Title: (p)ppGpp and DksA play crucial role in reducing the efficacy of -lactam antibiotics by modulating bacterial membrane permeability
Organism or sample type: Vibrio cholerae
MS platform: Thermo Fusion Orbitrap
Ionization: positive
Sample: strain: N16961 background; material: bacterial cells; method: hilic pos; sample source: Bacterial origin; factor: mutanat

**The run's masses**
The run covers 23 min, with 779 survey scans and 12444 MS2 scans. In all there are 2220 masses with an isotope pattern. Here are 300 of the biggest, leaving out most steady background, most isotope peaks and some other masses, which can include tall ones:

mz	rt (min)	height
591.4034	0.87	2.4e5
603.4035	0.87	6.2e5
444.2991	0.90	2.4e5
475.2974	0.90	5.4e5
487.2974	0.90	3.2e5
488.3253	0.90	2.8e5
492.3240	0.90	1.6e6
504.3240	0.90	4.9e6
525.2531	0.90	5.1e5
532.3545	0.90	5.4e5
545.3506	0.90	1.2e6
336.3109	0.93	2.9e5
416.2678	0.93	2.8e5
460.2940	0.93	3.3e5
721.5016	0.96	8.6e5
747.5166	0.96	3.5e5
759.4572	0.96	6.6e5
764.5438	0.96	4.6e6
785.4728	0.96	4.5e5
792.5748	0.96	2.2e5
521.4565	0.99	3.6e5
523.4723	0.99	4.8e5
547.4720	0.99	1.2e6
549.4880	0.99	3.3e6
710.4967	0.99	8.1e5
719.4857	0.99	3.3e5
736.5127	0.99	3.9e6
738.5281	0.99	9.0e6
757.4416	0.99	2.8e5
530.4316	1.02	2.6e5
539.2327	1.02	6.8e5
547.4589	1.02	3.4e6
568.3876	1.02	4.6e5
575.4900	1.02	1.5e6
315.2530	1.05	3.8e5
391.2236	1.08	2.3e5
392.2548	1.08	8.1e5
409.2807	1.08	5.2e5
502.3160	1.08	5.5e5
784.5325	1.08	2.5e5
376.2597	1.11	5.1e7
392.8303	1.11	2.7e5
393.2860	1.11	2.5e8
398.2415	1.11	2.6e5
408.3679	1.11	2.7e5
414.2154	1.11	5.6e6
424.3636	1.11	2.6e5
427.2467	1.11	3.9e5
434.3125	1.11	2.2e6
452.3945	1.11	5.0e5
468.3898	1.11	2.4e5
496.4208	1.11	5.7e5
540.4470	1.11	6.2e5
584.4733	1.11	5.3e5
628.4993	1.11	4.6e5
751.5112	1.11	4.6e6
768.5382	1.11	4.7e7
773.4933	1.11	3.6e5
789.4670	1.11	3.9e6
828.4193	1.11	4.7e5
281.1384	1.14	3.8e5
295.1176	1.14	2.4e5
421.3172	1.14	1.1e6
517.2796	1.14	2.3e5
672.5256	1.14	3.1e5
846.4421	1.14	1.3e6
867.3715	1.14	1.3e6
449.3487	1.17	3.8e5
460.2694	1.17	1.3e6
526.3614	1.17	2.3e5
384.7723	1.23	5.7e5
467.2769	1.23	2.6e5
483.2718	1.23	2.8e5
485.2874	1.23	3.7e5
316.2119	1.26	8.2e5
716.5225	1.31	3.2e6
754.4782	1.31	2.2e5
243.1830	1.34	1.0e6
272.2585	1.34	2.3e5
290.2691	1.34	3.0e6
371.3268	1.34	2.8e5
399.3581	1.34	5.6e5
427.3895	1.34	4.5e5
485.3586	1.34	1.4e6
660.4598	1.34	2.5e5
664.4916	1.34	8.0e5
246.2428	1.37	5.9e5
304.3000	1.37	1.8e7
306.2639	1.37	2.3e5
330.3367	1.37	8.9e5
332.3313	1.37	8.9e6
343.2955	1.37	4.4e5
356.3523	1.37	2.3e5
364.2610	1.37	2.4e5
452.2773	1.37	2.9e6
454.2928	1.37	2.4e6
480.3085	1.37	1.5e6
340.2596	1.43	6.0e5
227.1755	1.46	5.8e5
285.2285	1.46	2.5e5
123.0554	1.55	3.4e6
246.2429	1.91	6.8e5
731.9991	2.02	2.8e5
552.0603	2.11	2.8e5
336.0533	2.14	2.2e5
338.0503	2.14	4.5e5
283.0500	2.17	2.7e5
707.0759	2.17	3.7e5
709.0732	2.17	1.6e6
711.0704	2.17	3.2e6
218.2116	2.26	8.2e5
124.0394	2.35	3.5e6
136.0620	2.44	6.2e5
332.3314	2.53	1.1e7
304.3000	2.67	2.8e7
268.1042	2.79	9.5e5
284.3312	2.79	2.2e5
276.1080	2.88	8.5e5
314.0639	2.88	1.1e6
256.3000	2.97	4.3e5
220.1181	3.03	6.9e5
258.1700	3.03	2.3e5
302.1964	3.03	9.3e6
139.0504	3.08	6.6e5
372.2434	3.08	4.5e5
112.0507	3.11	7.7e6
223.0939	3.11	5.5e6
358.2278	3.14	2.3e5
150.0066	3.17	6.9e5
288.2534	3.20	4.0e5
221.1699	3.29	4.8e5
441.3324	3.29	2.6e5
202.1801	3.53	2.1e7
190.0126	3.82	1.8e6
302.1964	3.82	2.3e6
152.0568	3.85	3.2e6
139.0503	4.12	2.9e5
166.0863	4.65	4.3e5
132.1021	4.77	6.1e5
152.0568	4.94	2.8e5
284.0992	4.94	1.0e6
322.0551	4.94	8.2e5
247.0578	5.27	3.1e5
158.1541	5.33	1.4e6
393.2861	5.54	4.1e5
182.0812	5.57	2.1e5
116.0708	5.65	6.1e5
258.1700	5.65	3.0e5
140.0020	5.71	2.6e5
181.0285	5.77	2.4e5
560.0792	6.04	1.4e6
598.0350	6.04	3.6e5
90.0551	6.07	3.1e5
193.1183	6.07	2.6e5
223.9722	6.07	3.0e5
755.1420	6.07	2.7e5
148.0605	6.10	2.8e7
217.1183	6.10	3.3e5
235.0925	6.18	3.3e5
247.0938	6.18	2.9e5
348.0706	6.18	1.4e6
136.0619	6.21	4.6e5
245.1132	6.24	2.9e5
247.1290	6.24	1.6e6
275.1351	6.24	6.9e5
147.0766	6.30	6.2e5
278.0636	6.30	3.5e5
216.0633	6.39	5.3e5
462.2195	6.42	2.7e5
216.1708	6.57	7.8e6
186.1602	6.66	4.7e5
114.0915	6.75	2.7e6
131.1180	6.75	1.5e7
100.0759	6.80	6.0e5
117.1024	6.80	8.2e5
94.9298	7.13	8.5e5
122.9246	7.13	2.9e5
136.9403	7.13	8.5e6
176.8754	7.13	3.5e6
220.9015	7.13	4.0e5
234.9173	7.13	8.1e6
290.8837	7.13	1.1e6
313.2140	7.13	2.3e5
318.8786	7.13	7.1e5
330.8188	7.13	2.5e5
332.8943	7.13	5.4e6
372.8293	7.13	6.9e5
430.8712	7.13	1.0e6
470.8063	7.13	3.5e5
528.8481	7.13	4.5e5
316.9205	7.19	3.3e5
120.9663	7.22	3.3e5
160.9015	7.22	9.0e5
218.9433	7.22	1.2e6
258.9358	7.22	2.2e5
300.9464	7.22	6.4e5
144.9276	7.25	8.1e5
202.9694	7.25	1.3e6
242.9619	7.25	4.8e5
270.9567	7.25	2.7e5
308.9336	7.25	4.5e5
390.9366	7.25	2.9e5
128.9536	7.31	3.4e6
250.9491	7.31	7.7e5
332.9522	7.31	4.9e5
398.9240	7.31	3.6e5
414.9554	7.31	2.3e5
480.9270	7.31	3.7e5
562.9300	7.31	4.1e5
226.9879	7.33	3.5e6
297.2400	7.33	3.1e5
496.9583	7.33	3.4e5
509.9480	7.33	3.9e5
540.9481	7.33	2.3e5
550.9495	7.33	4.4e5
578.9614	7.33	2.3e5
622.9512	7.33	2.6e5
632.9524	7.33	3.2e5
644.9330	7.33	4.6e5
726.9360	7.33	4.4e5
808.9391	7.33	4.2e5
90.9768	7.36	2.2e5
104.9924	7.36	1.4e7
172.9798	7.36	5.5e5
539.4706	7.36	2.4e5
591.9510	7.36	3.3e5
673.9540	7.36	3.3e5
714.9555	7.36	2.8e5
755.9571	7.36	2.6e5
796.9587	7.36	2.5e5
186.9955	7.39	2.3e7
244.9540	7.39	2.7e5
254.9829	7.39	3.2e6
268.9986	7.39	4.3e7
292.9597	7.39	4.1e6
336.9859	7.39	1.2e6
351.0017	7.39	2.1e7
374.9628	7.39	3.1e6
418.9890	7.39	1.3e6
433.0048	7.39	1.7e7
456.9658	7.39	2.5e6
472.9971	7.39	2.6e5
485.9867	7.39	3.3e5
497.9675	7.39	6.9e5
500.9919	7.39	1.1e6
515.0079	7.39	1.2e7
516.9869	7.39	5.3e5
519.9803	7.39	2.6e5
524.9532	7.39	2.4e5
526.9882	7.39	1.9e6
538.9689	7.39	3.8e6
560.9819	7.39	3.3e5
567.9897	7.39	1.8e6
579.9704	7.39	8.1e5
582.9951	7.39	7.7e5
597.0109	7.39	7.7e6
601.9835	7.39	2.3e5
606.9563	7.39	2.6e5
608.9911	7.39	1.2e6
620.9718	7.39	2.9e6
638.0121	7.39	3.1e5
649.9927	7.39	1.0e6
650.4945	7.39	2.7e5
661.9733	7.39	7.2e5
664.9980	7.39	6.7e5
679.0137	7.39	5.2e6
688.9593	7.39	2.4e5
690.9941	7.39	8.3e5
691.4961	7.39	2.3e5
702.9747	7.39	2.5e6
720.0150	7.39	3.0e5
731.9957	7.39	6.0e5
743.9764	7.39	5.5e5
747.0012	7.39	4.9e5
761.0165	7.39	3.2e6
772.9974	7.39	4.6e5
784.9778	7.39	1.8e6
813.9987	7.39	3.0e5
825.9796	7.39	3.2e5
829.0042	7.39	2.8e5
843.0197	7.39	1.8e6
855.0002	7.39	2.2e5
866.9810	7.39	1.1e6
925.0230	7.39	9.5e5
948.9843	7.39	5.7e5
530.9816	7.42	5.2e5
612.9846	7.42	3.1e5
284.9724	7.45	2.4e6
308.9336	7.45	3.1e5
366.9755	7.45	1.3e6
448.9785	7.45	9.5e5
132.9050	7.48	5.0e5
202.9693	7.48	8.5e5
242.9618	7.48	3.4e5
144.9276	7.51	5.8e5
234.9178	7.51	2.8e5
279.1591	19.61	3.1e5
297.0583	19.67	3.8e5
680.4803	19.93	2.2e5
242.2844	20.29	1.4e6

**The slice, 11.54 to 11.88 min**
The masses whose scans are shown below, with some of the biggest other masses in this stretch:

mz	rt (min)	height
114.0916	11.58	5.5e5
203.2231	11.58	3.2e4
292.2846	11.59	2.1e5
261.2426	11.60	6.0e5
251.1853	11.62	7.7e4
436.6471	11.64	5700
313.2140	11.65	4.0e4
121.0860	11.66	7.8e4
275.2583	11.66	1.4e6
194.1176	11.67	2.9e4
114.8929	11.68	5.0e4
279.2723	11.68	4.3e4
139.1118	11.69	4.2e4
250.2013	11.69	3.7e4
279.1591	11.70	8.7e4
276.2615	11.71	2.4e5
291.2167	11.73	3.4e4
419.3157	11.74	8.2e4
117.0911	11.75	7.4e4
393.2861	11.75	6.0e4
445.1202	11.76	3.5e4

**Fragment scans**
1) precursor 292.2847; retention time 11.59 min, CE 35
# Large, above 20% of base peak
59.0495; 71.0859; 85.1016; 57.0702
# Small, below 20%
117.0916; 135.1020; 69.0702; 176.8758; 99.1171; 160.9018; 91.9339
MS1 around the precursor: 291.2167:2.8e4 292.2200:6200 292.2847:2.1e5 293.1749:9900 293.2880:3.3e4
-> C16H38NO3+; most likely C16H34O3 as [M+NH4]+. No structure assigned. (p = 0.95).
Peaks: 57.0702: C4H9+; 59.0495: C3H7O+; 69.0702: C5H9+; 71.0859: C5H11+; 85.1016: C6H13+; 117.0916: C6H13O2+; 135.1020: C6H15O3+

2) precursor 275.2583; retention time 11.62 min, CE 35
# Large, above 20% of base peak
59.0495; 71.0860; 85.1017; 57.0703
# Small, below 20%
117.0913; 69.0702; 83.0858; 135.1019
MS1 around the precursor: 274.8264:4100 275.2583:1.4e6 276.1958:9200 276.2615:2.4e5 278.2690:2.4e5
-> C16H35O3+; most likely C16H34O3 as [M+H]+. No structure assigned. (p = 0.99).
Candidates for C16H34O3 [M+H]+, with the chance of each: 0.11 1-(1-decoxypropan-2-yloxy)propan-2-ol, CCCCCCCCCCOCC(C)OCC(C)O; 0.08 CC(C)CCCC(C)CCOCC(C)OCC(C)O (in silico); 0.81 other
Peaks: 57.0703: C4H9+; 59.0495: C3H7O+; 71.0860: C5H11+; 85.1017: C6H13+; 117.0913: C6H13O2+

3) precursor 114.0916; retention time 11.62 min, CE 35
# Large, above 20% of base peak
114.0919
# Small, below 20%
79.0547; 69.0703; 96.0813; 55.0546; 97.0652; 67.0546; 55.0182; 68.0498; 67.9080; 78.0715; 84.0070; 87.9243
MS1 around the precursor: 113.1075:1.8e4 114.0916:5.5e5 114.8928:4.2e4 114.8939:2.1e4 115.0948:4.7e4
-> Composition C6H12NO+; not identified further. (p = 1.00).
Peaks: 55.0182: C3H3O+ (loss of C3H9N); 55.0546: C4H7+ (loss of C2H5NO); 67.0546: C5H7+ (loss of CH5NO); 68.0498: C4H6N+ (loss of C2H6O); 69.0703: C5H9+ (loss of CH3NO); 79.0547: C6H7+ (loss of H2O + NH3); 96.0813: C6H10N+ (loss of H2O); 97.0652: C6H9O+ (loss of NH3); 114.0919: C6H12NO+ (precursor)

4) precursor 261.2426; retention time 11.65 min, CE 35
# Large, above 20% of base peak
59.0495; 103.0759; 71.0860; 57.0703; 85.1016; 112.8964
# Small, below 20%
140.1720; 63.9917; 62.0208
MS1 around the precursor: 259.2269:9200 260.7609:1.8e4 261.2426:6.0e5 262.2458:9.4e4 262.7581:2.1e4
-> C15H33O3+; most likely C15H32O3 as [M+H]+. No structure assigned. (p = 0.97). Likely class: Organooxygen compounds.
Candidates for C15H32O3 [M+H]+, with the chance of each: 0.45 1-[2-(2-methoxyethoxy)ethoxy]decane, CCCCCCCCCCOCCOCCOC; 0.55 other
Peaks: 57.0703: C4H9+; 59.0495: C3H7O+; 71.0860: C5H11+; 85.1016: C6H13+; 103.0759: C5H11O2+

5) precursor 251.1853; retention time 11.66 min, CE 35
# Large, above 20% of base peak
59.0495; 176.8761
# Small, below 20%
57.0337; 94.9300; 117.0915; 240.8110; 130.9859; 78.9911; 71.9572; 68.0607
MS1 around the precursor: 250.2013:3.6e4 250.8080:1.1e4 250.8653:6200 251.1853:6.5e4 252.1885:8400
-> Composition C12H27O5+; not identified further. This ion alone may not settle the call. (p = 0.96).
Peaks: 57.0337: C3H5O+; 59.0495: C3H7O+; 117.0915: C6H13O2+

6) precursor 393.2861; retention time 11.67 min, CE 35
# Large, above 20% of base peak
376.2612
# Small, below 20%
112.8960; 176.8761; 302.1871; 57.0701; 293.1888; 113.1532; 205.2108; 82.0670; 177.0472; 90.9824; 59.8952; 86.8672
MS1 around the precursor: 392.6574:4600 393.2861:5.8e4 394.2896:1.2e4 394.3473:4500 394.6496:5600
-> Ion formula probably C21H37N4O3+. A better scan would help confirm this. (p = 0.87).
Peaks: 57.0701: C4H9+; 376.2612: C21H34N3O3+ (loss of NH3)

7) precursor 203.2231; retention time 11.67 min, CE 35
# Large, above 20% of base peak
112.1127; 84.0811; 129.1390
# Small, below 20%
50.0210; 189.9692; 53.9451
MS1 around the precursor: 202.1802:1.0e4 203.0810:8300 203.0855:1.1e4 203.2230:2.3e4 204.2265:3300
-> [M+H]+ of C10H26N4; best candidate, uncertain: Spermine, NCCCNCCCCNCCCN. Much of the strong signal is not assigned to this ion.

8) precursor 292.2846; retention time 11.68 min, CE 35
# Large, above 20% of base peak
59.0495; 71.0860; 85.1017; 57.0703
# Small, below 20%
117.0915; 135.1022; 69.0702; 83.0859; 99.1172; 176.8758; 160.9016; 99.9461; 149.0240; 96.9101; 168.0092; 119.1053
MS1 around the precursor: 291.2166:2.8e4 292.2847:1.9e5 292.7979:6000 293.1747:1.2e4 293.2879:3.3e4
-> C16H38NO3+; most likely C16H34O3 as [M+NH4]+. No structure assigned. (p = 0.95).
Peaks: 57.0703: C4H9+; 59.0495: C3H7O+; 69.0702: C5H9+; 71.0860: C5H11+; 83.0859: C6H11+; 85.1017: C6H13+; 117.0915: C6H13O2+; 135.1022: C6H15O3+

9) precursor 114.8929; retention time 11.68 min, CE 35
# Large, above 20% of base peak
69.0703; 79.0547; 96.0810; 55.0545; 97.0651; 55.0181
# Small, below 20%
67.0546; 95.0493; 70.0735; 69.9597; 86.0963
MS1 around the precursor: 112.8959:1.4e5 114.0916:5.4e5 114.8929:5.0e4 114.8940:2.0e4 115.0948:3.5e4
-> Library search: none. No formula scored well. The spectrum may be mixed.

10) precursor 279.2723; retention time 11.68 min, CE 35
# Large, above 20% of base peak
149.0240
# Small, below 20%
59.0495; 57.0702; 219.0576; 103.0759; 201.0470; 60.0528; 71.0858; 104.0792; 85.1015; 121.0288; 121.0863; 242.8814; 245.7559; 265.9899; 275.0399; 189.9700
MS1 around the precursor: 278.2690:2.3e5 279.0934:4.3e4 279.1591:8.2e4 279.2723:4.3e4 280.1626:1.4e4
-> Composition C15H36NO3+; not identified further. The selected precursor is its M+1 isotope peak. The spectrum may be mixed.

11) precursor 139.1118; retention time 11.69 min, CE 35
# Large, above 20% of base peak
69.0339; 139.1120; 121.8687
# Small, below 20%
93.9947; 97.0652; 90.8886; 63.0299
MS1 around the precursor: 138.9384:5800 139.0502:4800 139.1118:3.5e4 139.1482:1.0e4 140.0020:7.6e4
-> [M+H]+ of C9H14O; best candidate, uncertain: Isophorone, CC1=CC(=O)CC(C)(C)C1. (p = 0.61).
Candidates for C9H14O [M+H]+, with the chance of each: 0.61 Isophorone, CC1=CC(=O)CC(C)(C)C1; 0.03 Nona-2,5-dien-4-one, CC=CC(=O)C=CCCC; 0.36 other
Peaks: 69.0339: C4H5O+ (loss of C5H10); 97.0652: C6H9O+ (loss of C3H6); 139.1120: C9H15O+ (precursor)

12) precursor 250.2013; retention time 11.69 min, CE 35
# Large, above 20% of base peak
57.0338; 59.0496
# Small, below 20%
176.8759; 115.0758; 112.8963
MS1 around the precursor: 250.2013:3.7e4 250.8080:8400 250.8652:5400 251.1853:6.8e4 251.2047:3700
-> Ion formula probably C12H28NO4+. (p = 0.67).
Candidates for C12H24O4 [M+NH4]+, with the chance of each: 0.31 C=CCOCC(C)OCC(C)OCC(C)O; 0.05 2-[2-(2-prop-2-enoxypropoxy)propoxy]propan-1-ol, C=CCOC(C)COC(C)COC(C)CO; 0.64 other
Peaks: 57.0338: C3H5O+; 59.0496: C3H7O+; 115.0758: C6H11O2+

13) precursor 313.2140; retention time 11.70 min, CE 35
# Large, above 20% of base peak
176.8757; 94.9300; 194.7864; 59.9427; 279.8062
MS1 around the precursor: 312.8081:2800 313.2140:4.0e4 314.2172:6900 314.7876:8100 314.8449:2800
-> Composition C16H34KO3+; not identified further. This ion alone may not settle the call. Much of the strong signal is not assigned to this ion.

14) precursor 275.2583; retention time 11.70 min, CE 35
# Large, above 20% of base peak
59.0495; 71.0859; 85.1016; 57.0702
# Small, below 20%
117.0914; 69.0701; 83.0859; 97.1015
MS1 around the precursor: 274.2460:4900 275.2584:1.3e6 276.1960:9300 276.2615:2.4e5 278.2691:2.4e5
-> C16H35O3+; most likely C16H34O3 as [M+H]+. No structure assigned. (p = 0.99).
Candidates for C16H34O3 [M+H]+, with the chance of each: 0.11 1-(1-decoxypropan-2-yloxy)propan-2-ol, CCCCCCCCCCOCC(C)OCC(C)O; 0.08 CC(C)CCCC(C)CCOCC(C)OCC(C)O (in silico); 0.81 other
Peaks: 57.0702: C4H9+; 59.0495: C3H7O+; 69.0701: C5H9+; 71.0859: C5H11+; 85.1016: C6H13+; 117.0914: C6H13O2+

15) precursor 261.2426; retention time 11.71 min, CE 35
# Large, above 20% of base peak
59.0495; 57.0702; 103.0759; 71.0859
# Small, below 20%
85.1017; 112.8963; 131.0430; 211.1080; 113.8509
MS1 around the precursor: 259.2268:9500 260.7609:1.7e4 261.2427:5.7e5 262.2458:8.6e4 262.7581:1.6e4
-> C15H33O3+; most likely C15H32O3 as [M+H]+. No structure assigned. (p = 0.97).
Candidates for C15H32O3 [M+H]+, with the chance of each: 0.45 1-[2-(2-methoxyethoxy)ethoxy]decane, CCCCCCCCCCOCCOCCOC; 0.55 other
Peaks: 57.0702: C4H9+; 59.0495: C3H7O+; 71.0859: C5H11+; 85.1017: C6H13+; 103.0759: C5H11O2+

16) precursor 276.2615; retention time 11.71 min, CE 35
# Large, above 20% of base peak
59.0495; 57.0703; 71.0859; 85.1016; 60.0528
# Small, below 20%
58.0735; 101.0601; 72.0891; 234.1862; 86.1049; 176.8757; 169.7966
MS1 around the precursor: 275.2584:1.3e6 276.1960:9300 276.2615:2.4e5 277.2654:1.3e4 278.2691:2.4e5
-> C16H35O3+; most likely C16H34O3 as [M+H]+. No structure assigned. The selected precursor is its M+1 isotope peak. (p = 0.92)

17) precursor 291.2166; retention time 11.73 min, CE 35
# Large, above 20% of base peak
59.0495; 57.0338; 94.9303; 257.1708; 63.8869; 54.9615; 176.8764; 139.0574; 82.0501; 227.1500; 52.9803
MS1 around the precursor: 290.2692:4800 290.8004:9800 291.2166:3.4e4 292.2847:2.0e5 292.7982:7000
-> Ion formula probably C15H31O5+. Much of the strong signal is not assigned to this ion.

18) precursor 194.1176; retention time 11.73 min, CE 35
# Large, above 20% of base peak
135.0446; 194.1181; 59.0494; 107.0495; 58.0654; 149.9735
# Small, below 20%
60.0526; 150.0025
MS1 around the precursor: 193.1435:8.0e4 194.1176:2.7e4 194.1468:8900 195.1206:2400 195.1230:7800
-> Composition C11H16NO2+; not identified further. (p = 1.00).
Peaks: 58.0654: C3H8N+; 59.0494: C3H7O+; 107.0495: C7H7O+ (loss of C4H9NO); 135.0446: C8H7O2+ (loss of C3H9N); 194.1181: C11H16NO2+ (precursor)

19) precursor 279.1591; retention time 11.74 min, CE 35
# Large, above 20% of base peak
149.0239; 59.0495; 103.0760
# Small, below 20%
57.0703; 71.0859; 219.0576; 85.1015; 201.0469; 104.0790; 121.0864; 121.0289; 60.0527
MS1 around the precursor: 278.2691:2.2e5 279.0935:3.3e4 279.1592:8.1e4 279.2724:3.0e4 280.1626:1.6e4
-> C16H23O4+; most likely C16H22O4 as [M+H]+. No structure assigned. (p = 0.80).
Candidates for C16H22O4 [M+H]+, with the chance of each: 0.17 Octyl hydrogen phthalate, CCCCCCCCOC(=O)c1ccccc1C(=O)O; 0.08 Diisobutyl phthalate, CC(C)COC(=O)c1ccccc1C(=O)OCC(C)C; 0.06 Dibutyl phthalate, CCCCOC(=O)c1ccccc1C(=O)OCCCC; 0.69 other
Peaks: 57.0703: C4H9+; 59.0495: C3H7O+; 71.0859: C5H11+; 85.1015: C6H13+; 103.0760: C5H11O2+; 149.0239: C8H5O3+

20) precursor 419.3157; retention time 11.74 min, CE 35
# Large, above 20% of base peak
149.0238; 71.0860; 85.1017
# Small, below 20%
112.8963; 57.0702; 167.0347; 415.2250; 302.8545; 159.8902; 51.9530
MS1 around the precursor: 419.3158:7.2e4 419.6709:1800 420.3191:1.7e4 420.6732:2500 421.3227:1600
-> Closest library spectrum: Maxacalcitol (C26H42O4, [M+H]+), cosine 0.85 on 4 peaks; too weak to name it. Ranked ion formulas (unconfirmed): C26H43O4+ 0.82. Assuming C26H43O4+: peaks explained: 167.0347 C8H7O4+, 149.0238 C8H5O3+, 85.1017 C6H13+, 71.0860 C5H11+, 57.0702 C4H9+.

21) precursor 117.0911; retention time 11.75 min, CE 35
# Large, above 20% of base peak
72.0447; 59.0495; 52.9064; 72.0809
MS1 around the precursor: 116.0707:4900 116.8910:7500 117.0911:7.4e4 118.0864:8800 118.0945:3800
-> C6H13O2+; most likely C6H12O2 as [M+H]+. No structure assigned. Much of the strong signal is not assigned to this ion.

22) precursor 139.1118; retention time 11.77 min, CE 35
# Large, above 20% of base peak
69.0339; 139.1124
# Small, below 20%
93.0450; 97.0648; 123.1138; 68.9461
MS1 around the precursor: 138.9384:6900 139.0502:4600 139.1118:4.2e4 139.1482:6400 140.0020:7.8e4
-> Composition C9H15O+; not identified further. (p = 1.00).
Peaks: 69.0339: C4H5O+ (loss of C5H10); 97.0648: C6H9O+ (loss of C3H6); 139.1124: C9H15O+ (precursor)

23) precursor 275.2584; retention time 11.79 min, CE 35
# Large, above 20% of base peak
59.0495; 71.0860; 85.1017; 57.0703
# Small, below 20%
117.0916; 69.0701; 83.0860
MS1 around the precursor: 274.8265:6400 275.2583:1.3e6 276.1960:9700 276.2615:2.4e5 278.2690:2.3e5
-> C16H35O3+; most likely C16H34O3 as [M+H]+. No structure assigned. (p = 0.99).
Candidates for C16H34O3 [M+H]+, with the chance of each: 0.11 1-(1-decoxypropan-2-yloxy)propan-2-ol, CCCCCCCCCCOCC(C)OCC(C)O; 0.08 CC(C)CCCC(C)CCOCC(C)OCC(C)O (in silico); 0.81 other
Peaks: 57.0703: C4H9+; 59.0495: C3H7O+; 69.0701: C5H9+; 71.0860: C5H11+; 85.1017: C6H13+; 117.0916: C6H13O2+

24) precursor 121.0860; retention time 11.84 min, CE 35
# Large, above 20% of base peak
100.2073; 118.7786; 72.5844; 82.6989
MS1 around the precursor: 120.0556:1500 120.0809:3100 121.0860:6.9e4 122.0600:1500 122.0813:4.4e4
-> Ion formula probably C5H13O3+. A better scan would help confirm this. Much of the strong signal is not assigned to this ion.

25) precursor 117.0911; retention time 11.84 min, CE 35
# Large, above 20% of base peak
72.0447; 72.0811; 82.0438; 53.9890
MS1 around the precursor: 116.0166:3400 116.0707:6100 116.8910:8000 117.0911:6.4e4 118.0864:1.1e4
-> Ion formula probably C6H13O2+. Much of the strong signal is not assigned to this ion.

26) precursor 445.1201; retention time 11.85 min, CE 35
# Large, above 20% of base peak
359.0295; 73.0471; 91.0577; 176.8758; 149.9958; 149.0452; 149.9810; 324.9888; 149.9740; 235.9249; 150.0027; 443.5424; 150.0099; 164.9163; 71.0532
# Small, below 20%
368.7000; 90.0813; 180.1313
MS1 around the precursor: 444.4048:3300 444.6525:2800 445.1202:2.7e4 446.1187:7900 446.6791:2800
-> Likely siloxane background ion. (p = 0.95)

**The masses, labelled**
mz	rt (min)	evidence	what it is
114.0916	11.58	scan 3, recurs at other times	C6H12NO+ (perhaps background, or a peak's tail)
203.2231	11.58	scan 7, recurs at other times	tentatively Spermine, C10H26N4 [M+H]+ (the spectrum may be mixed) (perhaps background, or a peak's tail)
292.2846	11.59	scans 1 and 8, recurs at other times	probably C16H34O3 [M+NH4]+ (perhaps background, or a peak's tail)
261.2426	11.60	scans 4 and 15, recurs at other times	probably C15H32O3 [M+H]+ (perhaps background, or a peak's tail)
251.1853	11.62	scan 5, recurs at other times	probably C12H27O5+ (perhaps background, or a peak's tail)
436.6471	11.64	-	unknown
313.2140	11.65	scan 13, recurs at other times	probably C16H34KO3+ (the spectrum may be mixed) (perhaps background, or a peak's tail)
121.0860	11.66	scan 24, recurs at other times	tentatively C5H13O3+ (the spectrum may be mixed) (perhaps background, or a peak's tail)
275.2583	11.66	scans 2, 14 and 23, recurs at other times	probably C16H34O3 [M+H]+ (perhaps background, or a peak's tail)
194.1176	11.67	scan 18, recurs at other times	C11H16NO2+ (perhaps background, or a peak's tail)
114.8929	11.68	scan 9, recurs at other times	unknown (perhaps background, or a peak's tail)
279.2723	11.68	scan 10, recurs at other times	perhaps an isotope peak of C15H36NO3+ (perhaps background, or a peak's tail)
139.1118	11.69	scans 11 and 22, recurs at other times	tentatively Isophorone, C9H14O [M+H]+ (perhaps background, or a peak's tail)
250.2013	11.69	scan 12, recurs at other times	tentatively C12H28NO4+ (perhaps background, or a peak's tail)
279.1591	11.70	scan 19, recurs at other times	probably C16H22O4 [M+H]+ (perhaps background, or a peak's tail)
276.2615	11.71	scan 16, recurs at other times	perhaps an isotope peak of C16H35O3+ (perhaps background, or a peak's tail)
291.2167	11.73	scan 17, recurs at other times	tentatively C15H31O5+ (the spectrum may be mixed) (perhaps background, or a peak's tail)
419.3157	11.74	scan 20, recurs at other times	unknown (perhaps background, or a peak's tail)
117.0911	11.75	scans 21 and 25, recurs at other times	probably C6H12O2 [M+H]+ (the spectrum may be mixed) (perhaps background, or a peak's tail)
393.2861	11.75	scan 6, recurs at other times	tentatively C21H37N4O3+ (perhaps background, or a peak's tail)
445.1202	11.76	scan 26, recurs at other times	probably a siloxane background ion (perhaps background, or a peak's tail)